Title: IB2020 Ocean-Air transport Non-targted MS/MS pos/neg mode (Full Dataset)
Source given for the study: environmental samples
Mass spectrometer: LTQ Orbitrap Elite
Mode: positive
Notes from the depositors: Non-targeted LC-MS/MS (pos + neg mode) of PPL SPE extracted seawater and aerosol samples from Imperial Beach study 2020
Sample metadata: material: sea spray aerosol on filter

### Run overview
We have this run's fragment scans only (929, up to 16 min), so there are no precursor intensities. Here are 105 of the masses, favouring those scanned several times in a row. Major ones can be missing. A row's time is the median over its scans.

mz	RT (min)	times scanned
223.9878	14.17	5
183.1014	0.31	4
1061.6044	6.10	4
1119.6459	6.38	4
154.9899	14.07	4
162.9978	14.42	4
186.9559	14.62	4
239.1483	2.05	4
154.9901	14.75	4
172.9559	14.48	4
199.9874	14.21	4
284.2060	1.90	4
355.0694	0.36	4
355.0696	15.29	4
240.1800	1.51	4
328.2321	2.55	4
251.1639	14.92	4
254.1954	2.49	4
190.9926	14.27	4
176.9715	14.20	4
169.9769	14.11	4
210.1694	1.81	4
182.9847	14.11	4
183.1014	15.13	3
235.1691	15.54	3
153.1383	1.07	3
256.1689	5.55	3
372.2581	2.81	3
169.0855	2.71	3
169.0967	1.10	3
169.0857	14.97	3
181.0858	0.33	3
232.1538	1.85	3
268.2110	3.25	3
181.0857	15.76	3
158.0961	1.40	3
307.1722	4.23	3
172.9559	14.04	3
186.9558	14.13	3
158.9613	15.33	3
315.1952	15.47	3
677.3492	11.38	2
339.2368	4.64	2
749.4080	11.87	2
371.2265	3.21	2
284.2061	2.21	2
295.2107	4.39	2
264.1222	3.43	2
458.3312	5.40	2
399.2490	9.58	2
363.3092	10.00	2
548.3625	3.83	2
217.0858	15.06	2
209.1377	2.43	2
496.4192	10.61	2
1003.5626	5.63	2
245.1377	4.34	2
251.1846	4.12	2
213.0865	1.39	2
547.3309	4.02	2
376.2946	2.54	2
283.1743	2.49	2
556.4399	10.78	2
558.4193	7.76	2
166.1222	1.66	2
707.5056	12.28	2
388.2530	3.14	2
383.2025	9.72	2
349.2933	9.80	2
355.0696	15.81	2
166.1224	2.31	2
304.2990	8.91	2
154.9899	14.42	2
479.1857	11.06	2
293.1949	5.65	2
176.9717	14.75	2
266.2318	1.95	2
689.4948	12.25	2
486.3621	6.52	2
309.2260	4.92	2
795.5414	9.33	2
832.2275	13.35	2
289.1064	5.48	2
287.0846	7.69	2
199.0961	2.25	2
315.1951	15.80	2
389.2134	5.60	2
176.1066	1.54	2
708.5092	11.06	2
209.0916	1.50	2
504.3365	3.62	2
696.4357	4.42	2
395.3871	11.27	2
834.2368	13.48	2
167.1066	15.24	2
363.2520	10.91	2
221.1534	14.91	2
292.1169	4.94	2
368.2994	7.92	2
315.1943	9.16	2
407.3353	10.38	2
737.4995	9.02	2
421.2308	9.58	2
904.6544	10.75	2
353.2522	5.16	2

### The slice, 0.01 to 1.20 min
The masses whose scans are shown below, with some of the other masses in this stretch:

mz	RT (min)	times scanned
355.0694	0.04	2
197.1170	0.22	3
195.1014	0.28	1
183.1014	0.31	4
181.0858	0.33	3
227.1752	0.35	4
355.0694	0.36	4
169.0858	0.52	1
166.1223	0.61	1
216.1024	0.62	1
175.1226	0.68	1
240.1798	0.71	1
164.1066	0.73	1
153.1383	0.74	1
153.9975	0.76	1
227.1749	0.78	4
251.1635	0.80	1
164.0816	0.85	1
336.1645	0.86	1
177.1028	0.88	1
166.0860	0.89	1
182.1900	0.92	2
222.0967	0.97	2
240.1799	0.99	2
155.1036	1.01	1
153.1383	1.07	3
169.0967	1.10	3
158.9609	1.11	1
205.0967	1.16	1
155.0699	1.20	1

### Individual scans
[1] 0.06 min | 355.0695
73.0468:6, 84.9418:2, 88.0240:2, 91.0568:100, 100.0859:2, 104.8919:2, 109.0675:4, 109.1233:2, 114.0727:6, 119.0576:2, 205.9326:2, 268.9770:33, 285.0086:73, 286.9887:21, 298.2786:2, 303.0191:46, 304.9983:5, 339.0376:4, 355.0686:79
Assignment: Likely siloxane background ion. This scan alone may not settle the call. Confidence 0.93.

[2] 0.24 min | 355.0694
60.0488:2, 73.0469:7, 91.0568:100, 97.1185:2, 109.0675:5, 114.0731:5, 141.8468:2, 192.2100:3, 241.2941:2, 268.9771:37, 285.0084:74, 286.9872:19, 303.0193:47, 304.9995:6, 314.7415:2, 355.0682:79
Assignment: Likely siloxane background ion. This scan alone may not settle the call. Confidence 0.90.

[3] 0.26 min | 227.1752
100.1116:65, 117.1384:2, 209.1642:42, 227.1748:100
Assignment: [M+H]+ of C12H22N2O2; best candidate, uncertain: 1,8-diazacyclotetradecane-2,7-dione, O=C1CCCCC(=O)NCCCCCCN1. Confidence 0.65.
Structure candidates for C12H22N2O2 [M+H]+, most likely first: 1,8-diazacyclotetradecane-2,7-dione, O=C1CCCCC(=O)NCCCCCCN1 (0.65) | none of these (0.35)
Peaks: 100.1116 C6H14N+ | 209.1642 C12H21N2O+ loss of H2O | 227.1748 C12H23N2O2+ (precursor)

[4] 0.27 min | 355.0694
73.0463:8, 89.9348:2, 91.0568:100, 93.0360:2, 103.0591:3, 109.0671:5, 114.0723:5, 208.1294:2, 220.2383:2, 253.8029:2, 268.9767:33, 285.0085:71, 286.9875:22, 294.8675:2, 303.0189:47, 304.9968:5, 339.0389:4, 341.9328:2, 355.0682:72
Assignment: Likely siloxane background ion. This scan alone may not settle the call. Confidence 0.91.

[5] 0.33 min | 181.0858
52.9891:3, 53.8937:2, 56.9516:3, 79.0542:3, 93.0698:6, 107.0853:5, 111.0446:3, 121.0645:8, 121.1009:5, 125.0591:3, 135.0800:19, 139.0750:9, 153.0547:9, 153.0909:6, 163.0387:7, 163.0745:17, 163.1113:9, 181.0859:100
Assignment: C10H13O3+; most likely C10H12O3 as [M+H]+. No structure assigned. Confidence 0.84.
Peaks: 79.0542 C6H7+ | 93.0698 C7H9+ loss of C3H4O3 | 107.0853 C8H11+ loss of C2H2O3 | 121.0645 C8H9O+ loss of C2H4O2 | 125.0591 C7H9O2+ loss of C3H4O | 135.0800 C9H11O+ loss of CH2O2 | 139.0750 C8H11O2+ loss of C2H2O | 153.0547 C8H9O3+ loss of C2H4 | 153.0909 C9H13O2+ loss of CO | 163.0745 C10H11O2+ loss of H2O | 181.0859 C10H13O3+ (precursor)

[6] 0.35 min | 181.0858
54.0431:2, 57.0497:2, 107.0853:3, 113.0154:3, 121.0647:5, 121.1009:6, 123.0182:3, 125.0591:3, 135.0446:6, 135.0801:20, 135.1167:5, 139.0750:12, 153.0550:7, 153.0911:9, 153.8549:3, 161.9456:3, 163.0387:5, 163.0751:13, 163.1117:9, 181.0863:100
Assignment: C10H13O3+; most likely C10H12O3 as [M+H]+. No structure assigned. Confidence 0.83.
Peaks: 107.0853 C8H11+ loss of C2H2O3 | 121.0647 C8H9O+ loss of C2H4O2 | 125.0591 C7H9O2+ loss of C3H4O | 135.0801 C9H11O+ loss of CH2O2 | 139.0750 C8H11O2+ loss of C2H2O | 153.0911 C9H13O2+ loss of CO | 163.0751 C10H11O2+ loss of H2O | 181.0863 C10H13O3+ (precursor)

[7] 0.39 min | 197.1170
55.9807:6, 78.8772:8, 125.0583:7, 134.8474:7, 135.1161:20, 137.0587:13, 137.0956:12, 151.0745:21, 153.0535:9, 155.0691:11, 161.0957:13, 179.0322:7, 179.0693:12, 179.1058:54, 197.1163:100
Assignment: Likely Loliolide, CC1(C)CC(O)CC2(C)OC(=O)C=C12 or a close isomer (C11H16O3, [M+H]+). Confidence 0.77.
Structure candidates for C11H16O3 [M+H]+, most likely first: Loliolide, CC1(C)CC(O)CC2(C)OC(=O)C=C12 (0.43) | none of these (0.57)
Peaks: 125.0583 C7H9O2+ loss of C4H8O | 135.1161 C10H15+ loss of CH2O3 | 137.0587 C8H9O2+ loss of C3H8O | 137.0956 C9H13O+ loss of C2H4O2 | 151.0745 C9H11O2+ loss of C2H6O | 153.0535 C8H9O3+ loss of C3H8 | 155.0691 C8H11O3+ loss of C3H6 | 161.0957 C11H13O+ loss of 2 H2O | 179.1058 C11H15O2+ loss of H2O | 197.1163 C11H17O3+ (precursor)

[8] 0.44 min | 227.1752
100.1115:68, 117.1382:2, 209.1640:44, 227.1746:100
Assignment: [M+H]+ of C12H22N2O2; best candidate, uncertain: 1,8-diazacyclotetradecane-2,7-dione, O=C1CCCCC(=O)NCCCCCCN1. Confidence 0.64.
Structure candidates for C12H22N2O2 [M+H]+, most likely first: 1,8-diazacyclotetradecane-2,7-dione, O=C1CCCCC(=O)NCCCCCCN1 (0.64) | none of these (0.36)
Peaks: 100.1115 C6H14N+ | 209.1640 C12H21N2O+ loss of H2O | 227.1746 C12H23N2O2+ (precursor)

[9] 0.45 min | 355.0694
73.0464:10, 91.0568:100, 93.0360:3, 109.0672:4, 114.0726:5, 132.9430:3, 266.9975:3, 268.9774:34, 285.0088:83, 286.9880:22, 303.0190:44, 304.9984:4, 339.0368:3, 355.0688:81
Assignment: Likely siloxane background ion. Confidence 0.95.

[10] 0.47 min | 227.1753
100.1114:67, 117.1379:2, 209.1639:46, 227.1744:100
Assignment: [M+H]+ of C12H22N2O2; best candidate, uncertain: 1,8-diazacyclotetradecane-2,7-dione, O=C1CCCCC(=O)NCCCCCCN1. Confidence 0.64.
Structure candidates for C12H22N2O2 [M+H]+, most likely first: 1,8-diazacyclotetradecane-2,7-dione, O=C1CCCCC(=O)NCCCCCCN1 (0.64) | none of these (0.36)
Peaks: 100.1114 C6H14N+ | 209.1639 C12H21N2O+ loss of H2O | 227.1744 C12H23N2O2+ (precursor)

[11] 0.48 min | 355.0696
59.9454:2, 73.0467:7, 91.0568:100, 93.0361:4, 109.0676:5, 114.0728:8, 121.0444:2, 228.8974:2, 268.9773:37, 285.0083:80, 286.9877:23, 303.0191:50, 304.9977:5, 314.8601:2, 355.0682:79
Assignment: Likely siloxane background ion. This scan alone may not settle the call. Confidence 0.93.

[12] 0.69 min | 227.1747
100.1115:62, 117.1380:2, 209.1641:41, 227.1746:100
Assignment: [M+H]+ of C12H22N2O2; best candidate, uncertain: 1,8-diazacyclotetradecane-2,7-dione, O=C1CCCCC(=O)NCCCCCCN1. Confidence 0.65.
Structure candidates for C12H22N2O2 [M+H]+, most likely first: 1,8-diazacyclotetradecane-2,7-dione, O=C1CCCCC(=O)NCCCCCCN1 (0.65) | none of these (0.35)
Peaks: 100.1115 C6H14N+ | 209.1641 C12H21N2O+ loss of H2O | 227.1746 C12H23N2O2+ (precursor)

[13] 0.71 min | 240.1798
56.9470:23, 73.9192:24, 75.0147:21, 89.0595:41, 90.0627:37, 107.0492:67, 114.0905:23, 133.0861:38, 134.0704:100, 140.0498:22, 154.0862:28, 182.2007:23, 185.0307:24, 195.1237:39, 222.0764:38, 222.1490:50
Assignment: Ion formula C10H26NO5+; adduct and structure open. This scan alone may not settle the call.

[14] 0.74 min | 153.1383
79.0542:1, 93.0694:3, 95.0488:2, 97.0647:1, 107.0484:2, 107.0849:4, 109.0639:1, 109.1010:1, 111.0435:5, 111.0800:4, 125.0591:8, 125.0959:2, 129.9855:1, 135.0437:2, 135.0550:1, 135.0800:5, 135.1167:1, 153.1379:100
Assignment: Tentative composition C9H17N2+. The call may need more than this one scan.

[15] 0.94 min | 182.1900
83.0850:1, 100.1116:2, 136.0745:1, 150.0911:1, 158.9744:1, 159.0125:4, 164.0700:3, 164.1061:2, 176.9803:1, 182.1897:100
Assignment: Tentative composition C12H24N+.

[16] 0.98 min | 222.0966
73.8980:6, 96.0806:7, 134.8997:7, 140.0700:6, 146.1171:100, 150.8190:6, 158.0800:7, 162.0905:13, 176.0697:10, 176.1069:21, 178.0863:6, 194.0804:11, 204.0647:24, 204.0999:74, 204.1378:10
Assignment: Tentative composition C8H16NO6+. Another ion of the same compound would help confirm this.

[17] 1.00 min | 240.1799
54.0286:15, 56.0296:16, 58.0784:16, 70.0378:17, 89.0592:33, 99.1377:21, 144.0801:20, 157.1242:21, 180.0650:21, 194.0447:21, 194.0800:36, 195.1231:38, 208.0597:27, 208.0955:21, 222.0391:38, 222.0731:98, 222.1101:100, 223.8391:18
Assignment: Ion formula C10H26NO5+; adduct and structure open. This scan alone may not settle the call.

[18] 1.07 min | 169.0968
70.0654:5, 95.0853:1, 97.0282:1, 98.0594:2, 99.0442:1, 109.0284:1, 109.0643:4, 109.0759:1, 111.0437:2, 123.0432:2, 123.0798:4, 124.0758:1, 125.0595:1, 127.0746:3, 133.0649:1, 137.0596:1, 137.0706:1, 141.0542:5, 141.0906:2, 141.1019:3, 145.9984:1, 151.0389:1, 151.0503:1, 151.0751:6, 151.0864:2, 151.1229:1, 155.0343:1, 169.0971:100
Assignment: C8H13N2O2+; most likely C8H12N2O2 as [M+H]+. No structure assigned. Confidence 0.84.
Structure candidates for C8H12N2O2 [M+H]+, most likely first: Cyclo(-Ala-Pro), CC1N=C(O)C2CCCN2C1=O (0.47) | none of these (0.53)
Peaks: 70.0654 C4H8N+ loss of C4H5NO2 | 95.0853 C7H11+ loss of CH2N2O2 | 97.0282 C5H5O2+ loss of C3H8N2 | 98.0594 C5H8NO+ loss of C3H5NO | 99.0442 C5H7O2+ loss of C3H6N2 | 109.0284 C6H5O2+ loss of C2H8N2 | 109.0643 C7H9O+ loss of CH4N2O | 109.0759 C6H9N2+ loss of C2H4O2 | 111.0437 C6H7O2+ loss of C2H6N2 | 123.0432 C7H7O2+ loss of CH6N2 | 124.0758 C7H10NO+ loss of CH3NO | 125.0595 C7H9O2+ loss of CH4N2 | 127.0746 C7H11O2+ loss of CH2N2 | 137.0706 C7H9N2O+ loss of CH4O | 141.1019 C7H13N2O+ loss of CO | 151.0864 C8H11N2O+ loss of H2O | 169.0971 C8H13N2O2+ (precursor)

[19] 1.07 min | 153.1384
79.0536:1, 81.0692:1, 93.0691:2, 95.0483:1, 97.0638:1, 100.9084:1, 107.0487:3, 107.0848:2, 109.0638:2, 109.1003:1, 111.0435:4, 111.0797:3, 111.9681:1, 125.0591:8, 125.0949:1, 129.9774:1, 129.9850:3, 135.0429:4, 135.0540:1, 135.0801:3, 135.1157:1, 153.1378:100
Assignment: By mass alone: 109.1003 C8H13+, 107.0848 C8H11+, 93.0691 C7H9+, 81.0692 C6H9+, 79.0536 C6H7+.

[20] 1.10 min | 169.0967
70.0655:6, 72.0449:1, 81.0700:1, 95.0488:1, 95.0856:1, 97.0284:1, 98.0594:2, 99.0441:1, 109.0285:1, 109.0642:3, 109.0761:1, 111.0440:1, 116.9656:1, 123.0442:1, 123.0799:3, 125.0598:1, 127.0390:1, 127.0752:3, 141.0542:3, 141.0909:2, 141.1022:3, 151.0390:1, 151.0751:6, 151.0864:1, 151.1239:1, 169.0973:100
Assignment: C8H13N2O2+; most likely C8H12N2O2 as [M+H]+. No structure assigned. Confidence 0.85.
Structure candidates for C8H12N2O2 [M+H]+, most likely first: Cyclo(-Ala-Pro), CC1N=C(O)C2CCCN2C1=O (0.47) | none of these (0.53)
Peaks: 70.0655 C4H8N+ loss of C4H5NO2 | 72.0449 C3H6NO+ loss of C5H7NO | 81.0700 C6H9+ loss of C2H4N2O2 | 95.0488 C6H7O+ loss of C2H6N2O | 95.0856 C7H11+ loss of CH2N2O2 | 97.0284 C5H5O2+ loss of C3H8N2 | 98.0594 C5H8NO+ loss of C3H5NO | 99.0441 C5H7O2+ loss of C3H6N2 | 109.0285 C6H5O2+ loss of C2H8N2 | 109.0642 C7H9O+ loss of CH4N2O | 109.0761 C6H9N2+ loss of C2H4O2 | 111.0440 C6H7O2+ loss of C2H6N2 | 123.0442 C7H7O2+ loss of CH6N2 | 125.0598 C7H9O2+ loss of CH4N2 | 127.0752 C7H11O2+ loss of CH2N2 | 141.1022 C7H13N2O+ loss of CO | 151.0864 C8H11N2O+ loss of H2O | 169.0973 C8H13N2O2+ (precursor)

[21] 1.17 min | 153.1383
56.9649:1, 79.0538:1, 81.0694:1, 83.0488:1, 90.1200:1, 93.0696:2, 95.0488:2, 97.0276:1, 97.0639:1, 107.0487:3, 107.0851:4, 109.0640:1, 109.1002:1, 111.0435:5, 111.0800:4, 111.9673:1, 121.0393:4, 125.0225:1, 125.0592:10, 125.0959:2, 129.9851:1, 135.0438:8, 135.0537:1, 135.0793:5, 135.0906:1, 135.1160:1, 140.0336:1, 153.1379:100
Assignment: Tentative composition C9H17N2+. The call may need more than this one scan.

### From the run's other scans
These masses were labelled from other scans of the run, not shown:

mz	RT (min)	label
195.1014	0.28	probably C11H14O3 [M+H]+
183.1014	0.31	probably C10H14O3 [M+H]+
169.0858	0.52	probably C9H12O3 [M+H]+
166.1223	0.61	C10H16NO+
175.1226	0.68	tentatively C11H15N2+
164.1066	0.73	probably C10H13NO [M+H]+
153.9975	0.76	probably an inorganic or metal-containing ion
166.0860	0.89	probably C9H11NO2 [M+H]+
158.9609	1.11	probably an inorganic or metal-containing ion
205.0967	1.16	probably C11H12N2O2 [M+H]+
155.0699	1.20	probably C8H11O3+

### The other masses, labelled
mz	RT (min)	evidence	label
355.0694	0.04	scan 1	probably a siloxane background ion
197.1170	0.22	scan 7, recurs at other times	likely Loliolide or an isomer, C11H16O3 [M+H]+ (perhaps background, or a peak's tail)
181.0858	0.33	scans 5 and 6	probably C10H12O3 [M+H]+
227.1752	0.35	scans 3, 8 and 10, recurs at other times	tentatively 1,8-diazacyclotetradecane-2,7-dione, C12H22N2O2 [M+H]+, usually a lab contaminant (perhaps background, or a peak's tail)
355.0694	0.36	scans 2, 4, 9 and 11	probably a siloxane background ion
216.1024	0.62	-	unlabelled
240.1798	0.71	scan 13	probably C10H26NO5+
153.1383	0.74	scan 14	tentatively C9H17N2+
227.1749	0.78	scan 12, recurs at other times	tentatively 1,8-diazacyclotetradecane-2,7-dione, C12H22N2O2 [M+H]+, usually a lab contaminant (perhaps background, or a peak's tail)
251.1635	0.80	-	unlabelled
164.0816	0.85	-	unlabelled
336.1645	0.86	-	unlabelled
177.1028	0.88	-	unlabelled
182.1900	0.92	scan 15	tentatively C12H24N+
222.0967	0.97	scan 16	tentatively C8H16NO6+
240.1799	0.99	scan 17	probably C10H26NO5+
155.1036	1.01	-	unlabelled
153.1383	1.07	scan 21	tentatively C9H17N2+
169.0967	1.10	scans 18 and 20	probably C8H12N2O2 [M+H]+